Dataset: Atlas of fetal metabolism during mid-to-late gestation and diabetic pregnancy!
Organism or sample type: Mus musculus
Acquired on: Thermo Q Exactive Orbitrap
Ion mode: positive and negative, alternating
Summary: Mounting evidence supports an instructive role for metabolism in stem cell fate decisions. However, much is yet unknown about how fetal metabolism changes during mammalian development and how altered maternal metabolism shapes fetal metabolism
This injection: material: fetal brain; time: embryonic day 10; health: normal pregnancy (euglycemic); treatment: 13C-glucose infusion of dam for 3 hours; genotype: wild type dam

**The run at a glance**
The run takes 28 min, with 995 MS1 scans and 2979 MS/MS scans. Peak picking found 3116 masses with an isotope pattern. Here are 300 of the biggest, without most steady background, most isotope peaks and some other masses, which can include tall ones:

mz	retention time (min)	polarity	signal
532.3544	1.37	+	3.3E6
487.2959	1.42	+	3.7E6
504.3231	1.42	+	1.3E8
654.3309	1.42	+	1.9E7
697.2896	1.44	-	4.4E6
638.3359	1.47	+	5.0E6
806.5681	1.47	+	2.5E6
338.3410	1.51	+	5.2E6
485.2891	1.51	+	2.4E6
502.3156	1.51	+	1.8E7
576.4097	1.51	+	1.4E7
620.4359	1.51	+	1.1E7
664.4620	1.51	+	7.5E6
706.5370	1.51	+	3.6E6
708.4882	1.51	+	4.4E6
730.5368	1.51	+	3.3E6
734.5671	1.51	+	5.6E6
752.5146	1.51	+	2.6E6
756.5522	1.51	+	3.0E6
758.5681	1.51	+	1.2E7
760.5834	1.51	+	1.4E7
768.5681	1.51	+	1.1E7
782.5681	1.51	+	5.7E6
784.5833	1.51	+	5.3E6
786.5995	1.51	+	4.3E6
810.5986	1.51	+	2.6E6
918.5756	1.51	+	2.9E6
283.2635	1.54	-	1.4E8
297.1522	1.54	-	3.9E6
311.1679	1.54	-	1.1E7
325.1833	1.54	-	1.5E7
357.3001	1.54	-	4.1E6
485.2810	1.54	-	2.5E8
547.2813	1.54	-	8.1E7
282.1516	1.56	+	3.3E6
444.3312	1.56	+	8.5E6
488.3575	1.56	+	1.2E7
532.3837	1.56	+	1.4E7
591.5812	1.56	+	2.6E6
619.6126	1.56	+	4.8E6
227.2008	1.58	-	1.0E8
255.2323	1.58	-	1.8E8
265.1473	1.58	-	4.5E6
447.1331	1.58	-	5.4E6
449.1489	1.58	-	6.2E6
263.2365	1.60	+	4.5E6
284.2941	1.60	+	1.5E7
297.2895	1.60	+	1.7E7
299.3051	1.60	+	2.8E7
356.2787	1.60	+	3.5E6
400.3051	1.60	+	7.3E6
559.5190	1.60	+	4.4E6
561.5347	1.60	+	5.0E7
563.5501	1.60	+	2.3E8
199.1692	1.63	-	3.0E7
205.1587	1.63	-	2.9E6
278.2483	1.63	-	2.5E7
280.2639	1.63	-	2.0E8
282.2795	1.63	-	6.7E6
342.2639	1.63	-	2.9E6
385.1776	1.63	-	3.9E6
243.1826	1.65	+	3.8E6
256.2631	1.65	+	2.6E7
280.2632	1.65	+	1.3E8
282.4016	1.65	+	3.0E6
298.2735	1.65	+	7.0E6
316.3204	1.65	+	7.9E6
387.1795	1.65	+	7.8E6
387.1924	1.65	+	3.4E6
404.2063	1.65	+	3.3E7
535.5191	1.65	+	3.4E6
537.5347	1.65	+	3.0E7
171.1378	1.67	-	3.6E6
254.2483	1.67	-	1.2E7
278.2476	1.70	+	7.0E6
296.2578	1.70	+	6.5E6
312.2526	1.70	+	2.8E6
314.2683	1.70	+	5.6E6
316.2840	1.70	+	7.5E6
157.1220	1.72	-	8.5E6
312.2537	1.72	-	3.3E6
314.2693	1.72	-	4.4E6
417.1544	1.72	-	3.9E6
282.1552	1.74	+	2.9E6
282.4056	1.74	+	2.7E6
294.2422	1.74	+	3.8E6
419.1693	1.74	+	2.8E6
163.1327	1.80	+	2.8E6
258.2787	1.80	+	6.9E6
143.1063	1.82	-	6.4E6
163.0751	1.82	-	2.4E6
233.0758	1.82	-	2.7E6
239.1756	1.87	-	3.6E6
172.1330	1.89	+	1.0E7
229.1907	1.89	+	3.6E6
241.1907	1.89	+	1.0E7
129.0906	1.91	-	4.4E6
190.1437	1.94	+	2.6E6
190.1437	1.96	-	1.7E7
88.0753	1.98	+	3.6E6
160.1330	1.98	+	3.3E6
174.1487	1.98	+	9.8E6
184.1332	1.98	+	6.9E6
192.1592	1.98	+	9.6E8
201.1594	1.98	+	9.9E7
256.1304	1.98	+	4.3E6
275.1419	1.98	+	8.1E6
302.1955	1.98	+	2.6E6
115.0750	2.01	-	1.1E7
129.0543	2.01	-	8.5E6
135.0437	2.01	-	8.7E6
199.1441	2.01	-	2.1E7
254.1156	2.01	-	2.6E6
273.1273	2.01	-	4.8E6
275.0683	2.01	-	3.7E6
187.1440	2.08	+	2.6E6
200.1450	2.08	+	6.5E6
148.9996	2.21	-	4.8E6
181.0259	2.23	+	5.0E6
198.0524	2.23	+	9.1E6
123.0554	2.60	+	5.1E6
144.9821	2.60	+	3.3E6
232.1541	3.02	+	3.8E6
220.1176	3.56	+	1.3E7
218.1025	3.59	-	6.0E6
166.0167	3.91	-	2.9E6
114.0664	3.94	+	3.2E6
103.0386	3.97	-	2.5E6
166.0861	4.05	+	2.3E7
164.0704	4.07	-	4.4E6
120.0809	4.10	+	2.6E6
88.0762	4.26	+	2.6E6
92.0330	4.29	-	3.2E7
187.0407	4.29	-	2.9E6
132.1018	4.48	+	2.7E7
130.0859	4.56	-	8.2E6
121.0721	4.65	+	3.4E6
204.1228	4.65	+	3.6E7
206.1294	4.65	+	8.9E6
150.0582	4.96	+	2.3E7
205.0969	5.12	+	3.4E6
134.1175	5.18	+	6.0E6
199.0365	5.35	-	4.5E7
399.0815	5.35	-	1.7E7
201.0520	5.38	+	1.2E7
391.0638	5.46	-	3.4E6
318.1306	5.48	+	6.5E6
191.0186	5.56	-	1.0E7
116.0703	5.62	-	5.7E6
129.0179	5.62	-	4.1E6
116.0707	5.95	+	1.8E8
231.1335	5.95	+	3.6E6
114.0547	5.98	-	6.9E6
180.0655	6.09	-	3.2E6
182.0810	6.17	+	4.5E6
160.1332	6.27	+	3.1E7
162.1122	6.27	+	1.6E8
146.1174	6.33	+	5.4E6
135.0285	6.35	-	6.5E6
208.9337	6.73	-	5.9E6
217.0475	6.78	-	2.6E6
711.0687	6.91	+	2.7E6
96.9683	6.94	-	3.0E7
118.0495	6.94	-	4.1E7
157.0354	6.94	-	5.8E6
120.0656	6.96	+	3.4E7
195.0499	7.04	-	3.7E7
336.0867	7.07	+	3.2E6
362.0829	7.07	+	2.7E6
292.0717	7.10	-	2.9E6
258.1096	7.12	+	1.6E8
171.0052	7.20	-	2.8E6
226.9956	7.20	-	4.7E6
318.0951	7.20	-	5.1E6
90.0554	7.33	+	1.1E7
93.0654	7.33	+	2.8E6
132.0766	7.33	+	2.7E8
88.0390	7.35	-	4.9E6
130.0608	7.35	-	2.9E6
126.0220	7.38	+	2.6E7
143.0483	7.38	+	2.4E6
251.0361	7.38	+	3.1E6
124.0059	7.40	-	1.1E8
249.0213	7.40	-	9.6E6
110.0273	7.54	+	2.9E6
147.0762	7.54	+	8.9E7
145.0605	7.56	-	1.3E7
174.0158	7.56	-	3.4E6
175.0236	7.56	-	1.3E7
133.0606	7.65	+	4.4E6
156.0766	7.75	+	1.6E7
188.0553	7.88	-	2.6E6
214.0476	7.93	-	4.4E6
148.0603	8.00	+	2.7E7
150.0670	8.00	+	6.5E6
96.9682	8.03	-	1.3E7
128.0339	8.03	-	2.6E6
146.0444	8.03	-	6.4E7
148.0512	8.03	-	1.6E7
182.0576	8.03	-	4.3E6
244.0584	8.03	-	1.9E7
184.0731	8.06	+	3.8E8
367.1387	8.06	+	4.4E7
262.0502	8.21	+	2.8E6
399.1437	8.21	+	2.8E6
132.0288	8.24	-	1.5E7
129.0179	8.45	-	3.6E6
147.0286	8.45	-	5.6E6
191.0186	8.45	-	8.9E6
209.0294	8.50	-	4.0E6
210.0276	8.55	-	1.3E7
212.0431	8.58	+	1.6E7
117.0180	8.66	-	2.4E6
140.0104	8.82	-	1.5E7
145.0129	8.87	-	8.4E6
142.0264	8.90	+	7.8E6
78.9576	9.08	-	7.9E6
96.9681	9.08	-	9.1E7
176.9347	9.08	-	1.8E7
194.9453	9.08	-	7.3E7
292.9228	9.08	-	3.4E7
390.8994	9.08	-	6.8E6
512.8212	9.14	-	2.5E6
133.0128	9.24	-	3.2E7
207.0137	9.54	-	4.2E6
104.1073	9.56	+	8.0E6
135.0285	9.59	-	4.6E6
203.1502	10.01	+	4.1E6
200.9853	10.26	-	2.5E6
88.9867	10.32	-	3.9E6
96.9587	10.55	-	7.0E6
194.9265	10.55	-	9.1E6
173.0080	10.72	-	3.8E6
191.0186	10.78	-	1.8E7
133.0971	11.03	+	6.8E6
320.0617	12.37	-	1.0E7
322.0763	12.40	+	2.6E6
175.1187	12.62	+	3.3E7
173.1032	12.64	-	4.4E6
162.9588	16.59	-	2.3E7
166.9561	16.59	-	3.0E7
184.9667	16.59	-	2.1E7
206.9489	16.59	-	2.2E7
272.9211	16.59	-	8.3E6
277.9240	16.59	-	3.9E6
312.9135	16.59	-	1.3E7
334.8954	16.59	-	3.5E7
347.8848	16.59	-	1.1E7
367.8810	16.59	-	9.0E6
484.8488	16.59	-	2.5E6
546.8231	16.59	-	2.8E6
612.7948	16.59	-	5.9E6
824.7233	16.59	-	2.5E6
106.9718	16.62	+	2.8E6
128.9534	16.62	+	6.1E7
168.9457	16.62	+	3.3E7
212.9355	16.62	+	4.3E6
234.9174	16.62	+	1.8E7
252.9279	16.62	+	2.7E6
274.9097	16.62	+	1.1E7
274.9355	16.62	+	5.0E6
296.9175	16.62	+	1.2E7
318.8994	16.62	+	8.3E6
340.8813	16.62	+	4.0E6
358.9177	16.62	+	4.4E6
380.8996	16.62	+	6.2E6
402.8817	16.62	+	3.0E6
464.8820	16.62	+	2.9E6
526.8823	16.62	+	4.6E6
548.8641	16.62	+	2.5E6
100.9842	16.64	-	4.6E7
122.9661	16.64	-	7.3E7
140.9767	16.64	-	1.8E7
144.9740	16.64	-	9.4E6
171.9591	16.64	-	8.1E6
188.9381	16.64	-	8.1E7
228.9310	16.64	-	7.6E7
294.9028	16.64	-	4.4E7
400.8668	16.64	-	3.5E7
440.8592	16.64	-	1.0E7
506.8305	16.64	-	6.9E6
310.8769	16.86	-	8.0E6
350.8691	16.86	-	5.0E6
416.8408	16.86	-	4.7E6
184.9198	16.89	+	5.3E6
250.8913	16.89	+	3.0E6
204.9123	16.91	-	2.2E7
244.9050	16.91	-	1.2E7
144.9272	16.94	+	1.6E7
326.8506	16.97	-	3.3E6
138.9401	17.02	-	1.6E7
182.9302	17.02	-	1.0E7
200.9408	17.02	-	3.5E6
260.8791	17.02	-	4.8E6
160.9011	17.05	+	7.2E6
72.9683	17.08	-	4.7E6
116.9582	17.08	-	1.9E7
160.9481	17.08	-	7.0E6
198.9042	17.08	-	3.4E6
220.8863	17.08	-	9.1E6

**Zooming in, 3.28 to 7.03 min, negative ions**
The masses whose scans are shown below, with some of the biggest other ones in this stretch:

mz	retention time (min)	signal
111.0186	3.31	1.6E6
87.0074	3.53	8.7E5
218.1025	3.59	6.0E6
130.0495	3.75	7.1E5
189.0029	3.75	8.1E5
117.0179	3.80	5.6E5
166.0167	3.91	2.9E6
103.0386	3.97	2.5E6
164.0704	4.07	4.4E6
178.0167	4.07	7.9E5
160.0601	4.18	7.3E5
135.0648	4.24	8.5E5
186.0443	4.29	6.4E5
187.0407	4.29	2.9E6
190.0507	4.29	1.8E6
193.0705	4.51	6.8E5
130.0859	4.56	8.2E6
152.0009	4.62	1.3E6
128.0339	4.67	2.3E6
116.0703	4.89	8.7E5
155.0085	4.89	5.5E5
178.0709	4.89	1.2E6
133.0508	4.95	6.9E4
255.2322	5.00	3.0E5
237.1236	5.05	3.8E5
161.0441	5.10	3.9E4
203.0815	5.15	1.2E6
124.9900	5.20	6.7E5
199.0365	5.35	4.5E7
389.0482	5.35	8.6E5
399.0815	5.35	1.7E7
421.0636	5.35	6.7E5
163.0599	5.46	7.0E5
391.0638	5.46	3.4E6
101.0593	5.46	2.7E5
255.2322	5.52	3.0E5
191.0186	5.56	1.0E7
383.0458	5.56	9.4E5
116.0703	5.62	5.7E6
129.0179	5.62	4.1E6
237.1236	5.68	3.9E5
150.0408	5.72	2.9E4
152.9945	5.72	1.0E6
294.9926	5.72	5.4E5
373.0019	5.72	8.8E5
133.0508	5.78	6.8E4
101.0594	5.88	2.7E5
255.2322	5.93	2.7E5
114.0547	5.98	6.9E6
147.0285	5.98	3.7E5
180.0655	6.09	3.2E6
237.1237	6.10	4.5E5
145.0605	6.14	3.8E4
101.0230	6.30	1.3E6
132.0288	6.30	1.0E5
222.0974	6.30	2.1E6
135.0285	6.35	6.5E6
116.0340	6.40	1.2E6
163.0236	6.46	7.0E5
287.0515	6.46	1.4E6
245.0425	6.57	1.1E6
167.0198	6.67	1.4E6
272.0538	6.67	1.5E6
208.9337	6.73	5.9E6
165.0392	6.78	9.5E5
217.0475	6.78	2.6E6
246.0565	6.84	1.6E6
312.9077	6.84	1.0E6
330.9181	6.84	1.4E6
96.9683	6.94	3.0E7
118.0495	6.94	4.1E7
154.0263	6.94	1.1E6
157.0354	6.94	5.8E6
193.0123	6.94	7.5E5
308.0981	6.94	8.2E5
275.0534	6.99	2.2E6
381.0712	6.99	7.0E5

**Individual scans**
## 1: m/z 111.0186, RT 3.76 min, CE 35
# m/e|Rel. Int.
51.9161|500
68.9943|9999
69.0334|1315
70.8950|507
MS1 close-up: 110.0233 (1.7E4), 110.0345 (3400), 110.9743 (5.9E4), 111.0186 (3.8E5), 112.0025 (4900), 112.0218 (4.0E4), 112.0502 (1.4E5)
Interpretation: Likely inorganic or metal-containing ion. This scan alone may not settle the call.

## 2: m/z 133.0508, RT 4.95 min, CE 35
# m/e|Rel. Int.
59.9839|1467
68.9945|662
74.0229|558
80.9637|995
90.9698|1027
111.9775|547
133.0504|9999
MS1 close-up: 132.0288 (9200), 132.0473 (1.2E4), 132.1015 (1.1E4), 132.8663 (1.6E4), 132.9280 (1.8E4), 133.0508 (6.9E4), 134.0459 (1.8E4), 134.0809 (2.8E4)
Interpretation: Tentative composition C5H9O4-. This scan alone may not settle the call.

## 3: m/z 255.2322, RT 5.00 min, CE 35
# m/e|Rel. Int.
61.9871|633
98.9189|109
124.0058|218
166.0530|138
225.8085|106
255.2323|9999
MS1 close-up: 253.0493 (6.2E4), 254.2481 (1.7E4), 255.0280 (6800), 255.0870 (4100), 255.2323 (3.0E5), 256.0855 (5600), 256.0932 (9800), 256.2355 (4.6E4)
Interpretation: Tentative composition C16H31O2-.

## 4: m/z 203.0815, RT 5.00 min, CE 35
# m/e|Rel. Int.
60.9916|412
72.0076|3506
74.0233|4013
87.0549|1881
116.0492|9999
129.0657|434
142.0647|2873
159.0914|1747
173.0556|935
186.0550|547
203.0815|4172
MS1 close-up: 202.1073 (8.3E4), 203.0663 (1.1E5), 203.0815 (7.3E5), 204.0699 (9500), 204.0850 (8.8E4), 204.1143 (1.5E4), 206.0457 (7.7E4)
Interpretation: Tentative composition C11H11N2O2-. This spectrum alone may not be enough to confirm it.

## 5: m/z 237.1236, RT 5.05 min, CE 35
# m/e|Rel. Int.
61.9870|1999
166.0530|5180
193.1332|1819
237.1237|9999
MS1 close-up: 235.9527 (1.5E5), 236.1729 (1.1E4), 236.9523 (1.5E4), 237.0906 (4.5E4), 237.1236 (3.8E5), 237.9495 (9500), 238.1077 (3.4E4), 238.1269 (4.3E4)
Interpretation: Tentative composition C12H17N2O3-. This scan alone may not settle the call.

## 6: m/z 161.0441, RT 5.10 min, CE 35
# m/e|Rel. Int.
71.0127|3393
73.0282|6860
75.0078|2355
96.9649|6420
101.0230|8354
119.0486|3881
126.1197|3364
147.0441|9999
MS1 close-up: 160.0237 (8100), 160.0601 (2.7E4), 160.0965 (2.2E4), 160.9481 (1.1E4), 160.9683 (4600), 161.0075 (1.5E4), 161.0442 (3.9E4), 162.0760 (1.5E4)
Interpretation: Tentative composition C6H9O5-. This scan alone may not settle the call. Some main peaks are unassigned, so the spectrum may be mixed.

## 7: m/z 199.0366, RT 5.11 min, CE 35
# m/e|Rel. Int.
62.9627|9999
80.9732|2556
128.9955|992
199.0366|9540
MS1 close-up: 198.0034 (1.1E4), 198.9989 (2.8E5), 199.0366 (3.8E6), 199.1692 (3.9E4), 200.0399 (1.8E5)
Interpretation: Tentative composition C5H12O6P-.

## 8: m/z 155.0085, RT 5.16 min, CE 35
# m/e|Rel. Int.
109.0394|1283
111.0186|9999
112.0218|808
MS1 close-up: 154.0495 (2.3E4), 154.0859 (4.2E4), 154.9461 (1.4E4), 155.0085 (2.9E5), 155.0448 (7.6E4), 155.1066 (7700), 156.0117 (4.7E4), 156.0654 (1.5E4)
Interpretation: Tentative composition C5H3N2O4-. This spectrum alone may not be enough to confirm it.

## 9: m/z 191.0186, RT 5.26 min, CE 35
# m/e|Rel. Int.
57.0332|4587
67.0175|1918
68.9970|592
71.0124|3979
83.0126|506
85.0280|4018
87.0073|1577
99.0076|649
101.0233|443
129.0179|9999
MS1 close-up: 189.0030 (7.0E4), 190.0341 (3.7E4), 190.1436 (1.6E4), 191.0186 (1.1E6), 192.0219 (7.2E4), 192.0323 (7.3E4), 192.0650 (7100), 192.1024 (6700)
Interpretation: Ion formula C6H7O7-; adduct and structure open.

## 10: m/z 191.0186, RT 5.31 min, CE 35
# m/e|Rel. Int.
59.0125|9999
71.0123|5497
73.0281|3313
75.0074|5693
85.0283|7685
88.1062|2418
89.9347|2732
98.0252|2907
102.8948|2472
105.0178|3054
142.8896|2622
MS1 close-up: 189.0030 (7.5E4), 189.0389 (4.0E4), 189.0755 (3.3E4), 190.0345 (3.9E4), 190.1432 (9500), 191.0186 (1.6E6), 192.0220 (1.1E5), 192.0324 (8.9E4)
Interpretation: Tentative composition C6H7O7-. This scan alone may not settle the call.

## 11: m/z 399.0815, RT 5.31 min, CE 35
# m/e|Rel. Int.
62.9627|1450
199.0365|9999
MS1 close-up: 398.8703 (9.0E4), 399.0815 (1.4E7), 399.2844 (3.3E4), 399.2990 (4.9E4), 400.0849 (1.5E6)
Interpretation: This mass peaks at the same time as that of scan 7, and the two masses fit one molecule, C5H13O6P, as [M-H]- there and [2M-H]- here. Going by this scan only: Possibly a dimer of the ion at 199.0365. Candidate ion formulas, none certain: C12H20N2O11P-, score 0.13. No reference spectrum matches.

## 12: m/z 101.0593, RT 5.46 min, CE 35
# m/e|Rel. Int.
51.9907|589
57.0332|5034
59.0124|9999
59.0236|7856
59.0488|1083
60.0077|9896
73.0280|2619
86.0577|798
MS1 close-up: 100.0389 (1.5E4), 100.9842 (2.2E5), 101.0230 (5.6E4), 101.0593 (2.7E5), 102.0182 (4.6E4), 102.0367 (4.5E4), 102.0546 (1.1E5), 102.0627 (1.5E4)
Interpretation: Neutral losses: C3H6 to 59.0124. No formula scored well. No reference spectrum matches. The spectrum may be mixed.

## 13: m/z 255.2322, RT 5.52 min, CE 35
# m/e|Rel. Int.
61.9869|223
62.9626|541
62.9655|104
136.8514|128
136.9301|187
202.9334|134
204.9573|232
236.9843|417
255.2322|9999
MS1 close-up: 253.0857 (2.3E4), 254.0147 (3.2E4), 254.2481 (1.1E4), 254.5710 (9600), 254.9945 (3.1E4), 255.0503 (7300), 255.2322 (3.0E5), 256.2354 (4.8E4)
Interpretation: Tentative composition C16H31O2-.

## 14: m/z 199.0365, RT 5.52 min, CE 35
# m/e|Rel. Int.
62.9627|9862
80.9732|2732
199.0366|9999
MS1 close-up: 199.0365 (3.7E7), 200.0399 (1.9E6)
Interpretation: Tentative composition C5H12O6P-.

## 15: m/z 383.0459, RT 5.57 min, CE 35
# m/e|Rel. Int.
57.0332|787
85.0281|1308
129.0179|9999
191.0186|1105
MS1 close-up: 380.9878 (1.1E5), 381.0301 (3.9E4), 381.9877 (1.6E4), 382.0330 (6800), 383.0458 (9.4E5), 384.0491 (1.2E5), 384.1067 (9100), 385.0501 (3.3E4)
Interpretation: Ion formula C12H15O14-; adduct and structure open. Another ion of the same compound would help confirm this.

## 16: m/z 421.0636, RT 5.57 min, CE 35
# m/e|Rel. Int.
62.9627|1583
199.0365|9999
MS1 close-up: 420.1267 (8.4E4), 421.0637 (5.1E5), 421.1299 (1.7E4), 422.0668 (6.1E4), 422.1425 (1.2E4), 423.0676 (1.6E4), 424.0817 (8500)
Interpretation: This mass peaks at the same time as that of scan 7, and the two masses fit one molecule, C5H13O6P, as [M-H]- there and [2M+Na-2H]- here. Without that clue: Candidate ion formulas, none certain: C17H17N4O5S2-, score 0.15. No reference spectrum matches.

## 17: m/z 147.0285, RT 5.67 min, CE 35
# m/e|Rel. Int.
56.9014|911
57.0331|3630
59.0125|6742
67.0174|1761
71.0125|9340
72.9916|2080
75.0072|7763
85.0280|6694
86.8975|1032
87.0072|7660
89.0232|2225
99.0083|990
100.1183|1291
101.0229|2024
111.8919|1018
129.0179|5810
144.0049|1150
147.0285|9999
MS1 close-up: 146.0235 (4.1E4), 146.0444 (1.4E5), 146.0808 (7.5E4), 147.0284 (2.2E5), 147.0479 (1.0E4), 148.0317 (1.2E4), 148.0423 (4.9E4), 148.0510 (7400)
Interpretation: Neutral losses: H2O to 129.0179, CH2O2 to 101.0229, C2H4O2 to 87.0072. Fragments with one fitting formula: 99.0083 C4H3O3-. No formula scored well. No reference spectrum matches.

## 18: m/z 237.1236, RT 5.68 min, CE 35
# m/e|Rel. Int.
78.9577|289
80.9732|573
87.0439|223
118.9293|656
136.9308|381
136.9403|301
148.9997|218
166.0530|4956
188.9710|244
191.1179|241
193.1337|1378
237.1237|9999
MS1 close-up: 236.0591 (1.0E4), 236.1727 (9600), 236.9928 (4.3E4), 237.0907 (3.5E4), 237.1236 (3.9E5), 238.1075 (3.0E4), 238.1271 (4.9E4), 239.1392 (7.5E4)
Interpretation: Tentative composition C12H17N2O3-. This scan alone may not settle the call.

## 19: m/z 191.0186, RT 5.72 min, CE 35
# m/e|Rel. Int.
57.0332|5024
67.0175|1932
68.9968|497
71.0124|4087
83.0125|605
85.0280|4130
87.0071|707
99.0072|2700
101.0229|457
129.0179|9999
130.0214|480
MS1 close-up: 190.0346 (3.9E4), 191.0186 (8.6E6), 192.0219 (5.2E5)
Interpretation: Ion formula C6H7O7-; adduct and structure open.

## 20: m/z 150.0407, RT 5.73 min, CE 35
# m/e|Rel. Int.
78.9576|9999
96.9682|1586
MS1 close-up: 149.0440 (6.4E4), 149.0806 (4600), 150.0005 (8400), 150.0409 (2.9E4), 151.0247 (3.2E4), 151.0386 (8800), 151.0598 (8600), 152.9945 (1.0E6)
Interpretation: Tentative composition C4H8NO5-. This scan alone may not settle the call. Some main peaks are unassigned, so the spectrum may be mixed.

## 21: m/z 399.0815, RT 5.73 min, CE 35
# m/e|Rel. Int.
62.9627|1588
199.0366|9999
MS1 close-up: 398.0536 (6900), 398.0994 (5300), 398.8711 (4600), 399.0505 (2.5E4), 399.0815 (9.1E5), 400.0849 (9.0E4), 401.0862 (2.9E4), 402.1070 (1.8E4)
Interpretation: This mass peaks at the same time as that of scan 7, and together they fit one molecule, C5H13O6P, as [M-H]- there and [2M-H]- here. Without that clue: Possibly a dimer of the ion at 199.0366. Candidate ion formulas, none certain: C19H15N2O8-, score 0.09. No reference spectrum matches.

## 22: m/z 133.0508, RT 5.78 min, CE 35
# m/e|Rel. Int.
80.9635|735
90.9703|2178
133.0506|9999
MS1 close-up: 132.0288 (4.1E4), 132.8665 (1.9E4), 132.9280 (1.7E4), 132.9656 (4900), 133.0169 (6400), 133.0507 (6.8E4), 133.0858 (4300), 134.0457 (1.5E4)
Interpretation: Tentative composition C5H9O4-. This scan alone may not settle the call.

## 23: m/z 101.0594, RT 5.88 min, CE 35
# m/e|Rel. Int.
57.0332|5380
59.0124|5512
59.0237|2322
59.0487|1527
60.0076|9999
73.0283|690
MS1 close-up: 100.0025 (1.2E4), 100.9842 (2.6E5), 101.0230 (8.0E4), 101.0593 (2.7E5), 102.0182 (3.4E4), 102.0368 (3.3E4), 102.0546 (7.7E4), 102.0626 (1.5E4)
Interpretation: Neutral losses: C3H6 to 59.0124. No formula scored well. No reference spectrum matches. The spectrum may be mixed.

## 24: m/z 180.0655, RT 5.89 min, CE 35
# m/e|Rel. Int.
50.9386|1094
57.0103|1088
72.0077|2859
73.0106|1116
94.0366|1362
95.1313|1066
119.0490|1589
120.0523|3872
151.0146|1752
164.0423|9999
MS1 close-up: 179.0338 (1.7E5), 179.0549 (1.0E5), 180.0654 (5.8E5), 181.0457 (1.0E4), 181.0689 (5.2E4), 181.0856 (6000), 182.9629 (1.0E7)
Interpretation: Ion formula C9H10NO3-; adduct and structure open. This scan alone may not settle the call. Some main peaks are unassigned, so the spectrum may be mixed.

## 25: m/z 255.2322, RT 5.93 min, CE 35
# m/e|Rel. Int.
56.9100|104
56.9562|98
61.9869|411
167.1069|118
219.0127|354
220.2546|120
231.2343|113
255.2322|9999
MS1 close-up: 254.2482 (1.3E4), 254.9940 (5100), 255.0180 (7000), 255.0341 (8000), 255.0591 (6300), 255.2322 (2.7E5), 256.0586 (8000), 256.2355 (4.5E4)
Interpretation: Tentative composition C16H31O2-.

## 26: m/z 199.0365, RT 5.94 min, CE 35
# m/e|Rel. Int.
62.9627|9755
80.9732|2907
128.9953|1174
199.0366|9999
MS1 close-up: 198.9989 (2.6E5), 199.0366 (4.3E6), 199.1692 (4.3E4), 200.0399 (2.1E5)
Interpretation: Tentative composition C5H12O6P-.

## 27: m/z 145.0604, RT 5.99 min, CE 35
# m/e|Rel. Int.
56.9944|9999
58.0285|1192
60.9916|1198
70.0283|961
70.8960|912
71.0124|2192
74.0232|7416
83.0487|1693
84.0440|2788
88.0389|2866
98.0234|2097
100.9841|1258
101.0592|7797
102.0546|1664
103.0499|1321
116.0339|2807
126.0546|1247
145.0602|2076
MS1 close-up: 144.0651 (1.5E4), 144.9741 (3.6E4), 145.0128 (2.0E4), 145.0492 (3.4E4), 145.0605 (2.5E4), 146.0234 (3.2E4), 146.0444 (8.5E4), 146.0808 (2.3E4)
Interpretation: No formula scored well. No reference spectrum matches. The spectrum may be mixed.

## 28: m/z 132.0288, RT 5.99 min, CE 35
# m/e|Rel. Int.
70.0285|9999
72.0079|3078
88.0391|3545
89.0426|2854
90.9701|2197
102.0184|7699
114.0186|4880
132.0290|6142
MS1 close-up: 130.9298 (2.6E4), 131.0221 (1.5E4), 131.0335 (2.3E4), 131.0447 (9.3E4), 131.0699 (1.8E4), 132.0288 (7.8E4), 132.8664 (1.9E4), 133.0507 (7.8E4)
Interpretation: Neutral losses: H2O to 114.0186, CH2O to 102.0184, CO2 to 88.0391, C2H4O2 to 72.0079. No formula scored well. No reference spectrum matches.

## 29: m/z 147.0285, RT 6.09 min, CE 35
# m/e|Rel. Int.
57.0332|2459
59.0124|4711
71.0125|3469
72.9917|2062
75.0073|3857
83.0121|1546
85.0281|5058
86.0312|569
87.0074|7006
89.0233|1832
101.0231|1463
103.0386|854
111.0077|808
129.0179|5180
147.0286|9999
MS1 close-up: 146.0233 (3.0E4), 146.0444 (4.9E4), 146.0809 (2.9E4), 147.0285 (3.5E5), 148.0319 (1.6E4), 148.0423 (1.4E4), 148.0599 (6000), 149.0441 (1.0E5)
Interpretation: Neutral losses: H2O to 129.0179, CH2O2 to 101.0231, C2H4O2 to 87.0074, CH2O2 + H2O to 83.0121. No formula scored well. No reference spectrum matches.

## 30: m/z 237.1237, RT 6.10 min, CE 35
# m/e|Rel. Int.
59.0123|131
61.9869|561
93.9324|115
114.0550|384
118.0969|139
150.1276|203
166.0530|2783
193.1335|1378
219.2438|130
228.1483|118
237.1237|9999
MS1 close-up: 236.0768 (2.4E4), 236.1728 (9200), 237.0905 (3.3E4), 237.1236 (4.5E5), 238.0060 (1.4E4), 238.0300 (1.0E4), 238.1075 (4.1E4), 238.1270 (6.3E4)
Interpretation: Tentative composition C12H17N2O3-. This scan alone may not settle the call.

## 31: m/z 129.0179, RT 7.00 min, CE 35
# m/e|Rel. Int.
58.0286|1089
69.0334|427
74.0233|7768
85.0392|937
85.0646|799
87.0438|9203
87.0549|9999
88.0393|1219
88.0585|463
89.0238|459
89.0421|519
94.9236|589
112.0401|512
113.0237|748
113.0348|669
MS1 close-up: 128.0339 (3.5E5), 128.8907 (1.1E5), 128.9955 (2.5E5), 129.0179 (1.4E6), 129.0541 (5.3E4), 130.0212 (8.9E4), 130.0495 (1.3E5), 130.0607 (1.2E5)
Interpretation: No formula scored well. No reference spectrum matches.

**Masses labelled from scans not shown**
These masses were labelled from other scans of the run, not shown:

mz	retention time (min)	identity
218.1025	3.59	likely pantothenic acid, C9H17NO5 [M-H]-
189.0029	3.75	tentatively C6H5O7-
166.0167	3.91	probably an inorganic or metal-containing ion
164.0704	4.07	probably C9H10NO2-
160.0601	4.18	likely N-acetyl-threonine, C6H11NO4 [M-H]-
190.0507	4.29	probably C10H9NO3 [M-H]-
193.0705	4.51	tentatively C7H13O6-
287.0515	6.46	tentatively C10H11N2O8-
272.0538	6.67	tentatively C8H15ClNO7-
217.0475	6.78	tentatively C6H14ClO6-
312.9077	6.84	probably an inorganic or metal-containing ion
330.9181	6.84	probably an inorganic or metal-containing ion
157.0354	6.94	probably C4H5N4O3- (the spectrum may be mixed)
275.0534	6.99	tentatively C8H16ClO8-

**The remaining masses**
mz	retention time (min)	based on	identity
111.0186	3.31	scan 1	probably an inorganic or metal-containing ion
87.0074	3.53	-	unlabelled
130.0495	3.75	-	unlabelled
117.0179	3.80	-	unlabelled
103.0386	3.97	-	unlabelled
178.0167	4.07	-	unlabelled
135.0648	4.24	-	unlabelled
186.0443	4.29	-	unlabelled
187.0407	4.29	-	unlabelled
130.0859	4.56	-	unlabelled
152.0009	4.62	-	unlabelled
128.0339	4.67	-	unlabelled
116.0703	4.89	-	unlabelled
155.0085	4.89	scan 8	tentatively C5H3N2O4-
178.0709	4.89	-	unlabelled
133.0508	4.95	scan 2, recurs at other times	tentatively C5H9O4- (perhaps background, or a peak's tail)
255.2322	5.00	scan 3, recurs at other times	tentatively C16H31O2- (perhaps background, or a peak's tail)
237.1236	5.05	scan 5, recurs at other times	tentatively C12H17N2O3- (perhaps background, or a peak's tail)
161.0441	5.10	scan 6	tentatively C6H9O5- (the spectrum may be mixed)
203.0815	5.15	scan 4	tentatively C11H11N2O2-
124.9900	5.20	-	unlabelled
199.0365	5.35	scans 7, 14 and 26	tentatively C5H12O6P-, which with 399.0815 and 421.0636 fits [M-H]- of C5H13O6P
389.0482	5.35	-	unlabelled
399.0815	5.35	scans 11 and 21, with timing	probably [2M-H]- of the molecule that gives 199.0365 (tentatively C5H13O6P)
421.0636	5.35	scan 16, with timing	probably [2M+Na-2H]- of the molecule that gives 199.0365 (tentatively C5H13O6P)
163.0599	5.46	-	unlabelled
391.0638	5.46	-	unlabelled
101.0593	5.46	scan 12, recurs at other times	unlabelled (perhaps background, or a peak's tail)
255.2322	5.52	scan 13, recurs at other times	tentatively C16H31O2- (perhaps background, or a peak's tail)
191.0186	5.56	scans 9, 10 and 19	probably C6H7O7-
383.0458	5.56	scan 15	probably C12H15O14-
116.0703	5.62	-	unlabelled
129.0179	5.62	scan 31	unlabelled
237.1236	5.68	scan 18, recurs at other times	tentatively C12H17N2O3- (perhaps background, or a peak's tail)
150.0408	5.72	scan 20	tentatively C4H8NO5- (the spectrum may be mixed)
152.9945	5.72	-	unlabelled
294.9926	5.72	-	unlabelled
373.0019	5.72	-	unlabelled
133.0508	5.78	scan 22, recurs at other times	tentatively C5H9O4- (perhaps background, or a peak's tail)
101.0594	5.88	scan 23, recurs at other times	unlabelled (perhaps background, or a peak's tail)
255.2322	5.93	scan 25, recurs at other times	tentatively C16H31O2- (perhaps background, or a peak's tail)
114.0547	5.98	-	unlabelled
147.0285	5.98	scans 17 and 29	unlabelled
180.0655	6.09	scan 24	probably C9H10NO3- (the spectrum may be mixed)
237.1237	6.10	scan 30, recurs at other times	tentatively C12H17N2O3- (perhaps background, or a peak's tail)
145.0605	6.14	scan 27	unlabelled
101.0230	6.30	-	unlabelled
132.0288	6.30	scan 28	unlabelled
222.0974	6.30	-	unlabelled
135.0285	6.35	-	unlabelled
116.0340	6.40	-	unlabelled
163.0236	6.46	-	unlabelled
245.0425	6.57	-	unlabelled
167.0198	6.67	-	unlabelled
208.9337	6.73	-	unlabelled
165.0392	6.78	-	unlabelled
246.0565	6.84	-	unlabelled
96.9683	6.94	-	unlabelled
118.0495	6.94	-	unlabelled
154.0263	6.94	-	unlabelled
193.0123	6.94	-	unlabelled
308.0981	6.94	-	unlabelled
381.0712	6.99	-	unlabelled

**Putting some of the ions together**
- At 5.35 min, 3 masses probably come from one molecule, C5H13O6P: 199.0365 [M-H]-, 399.0815 [2M-H]- and 421.0636 [2M+Na-2H]-.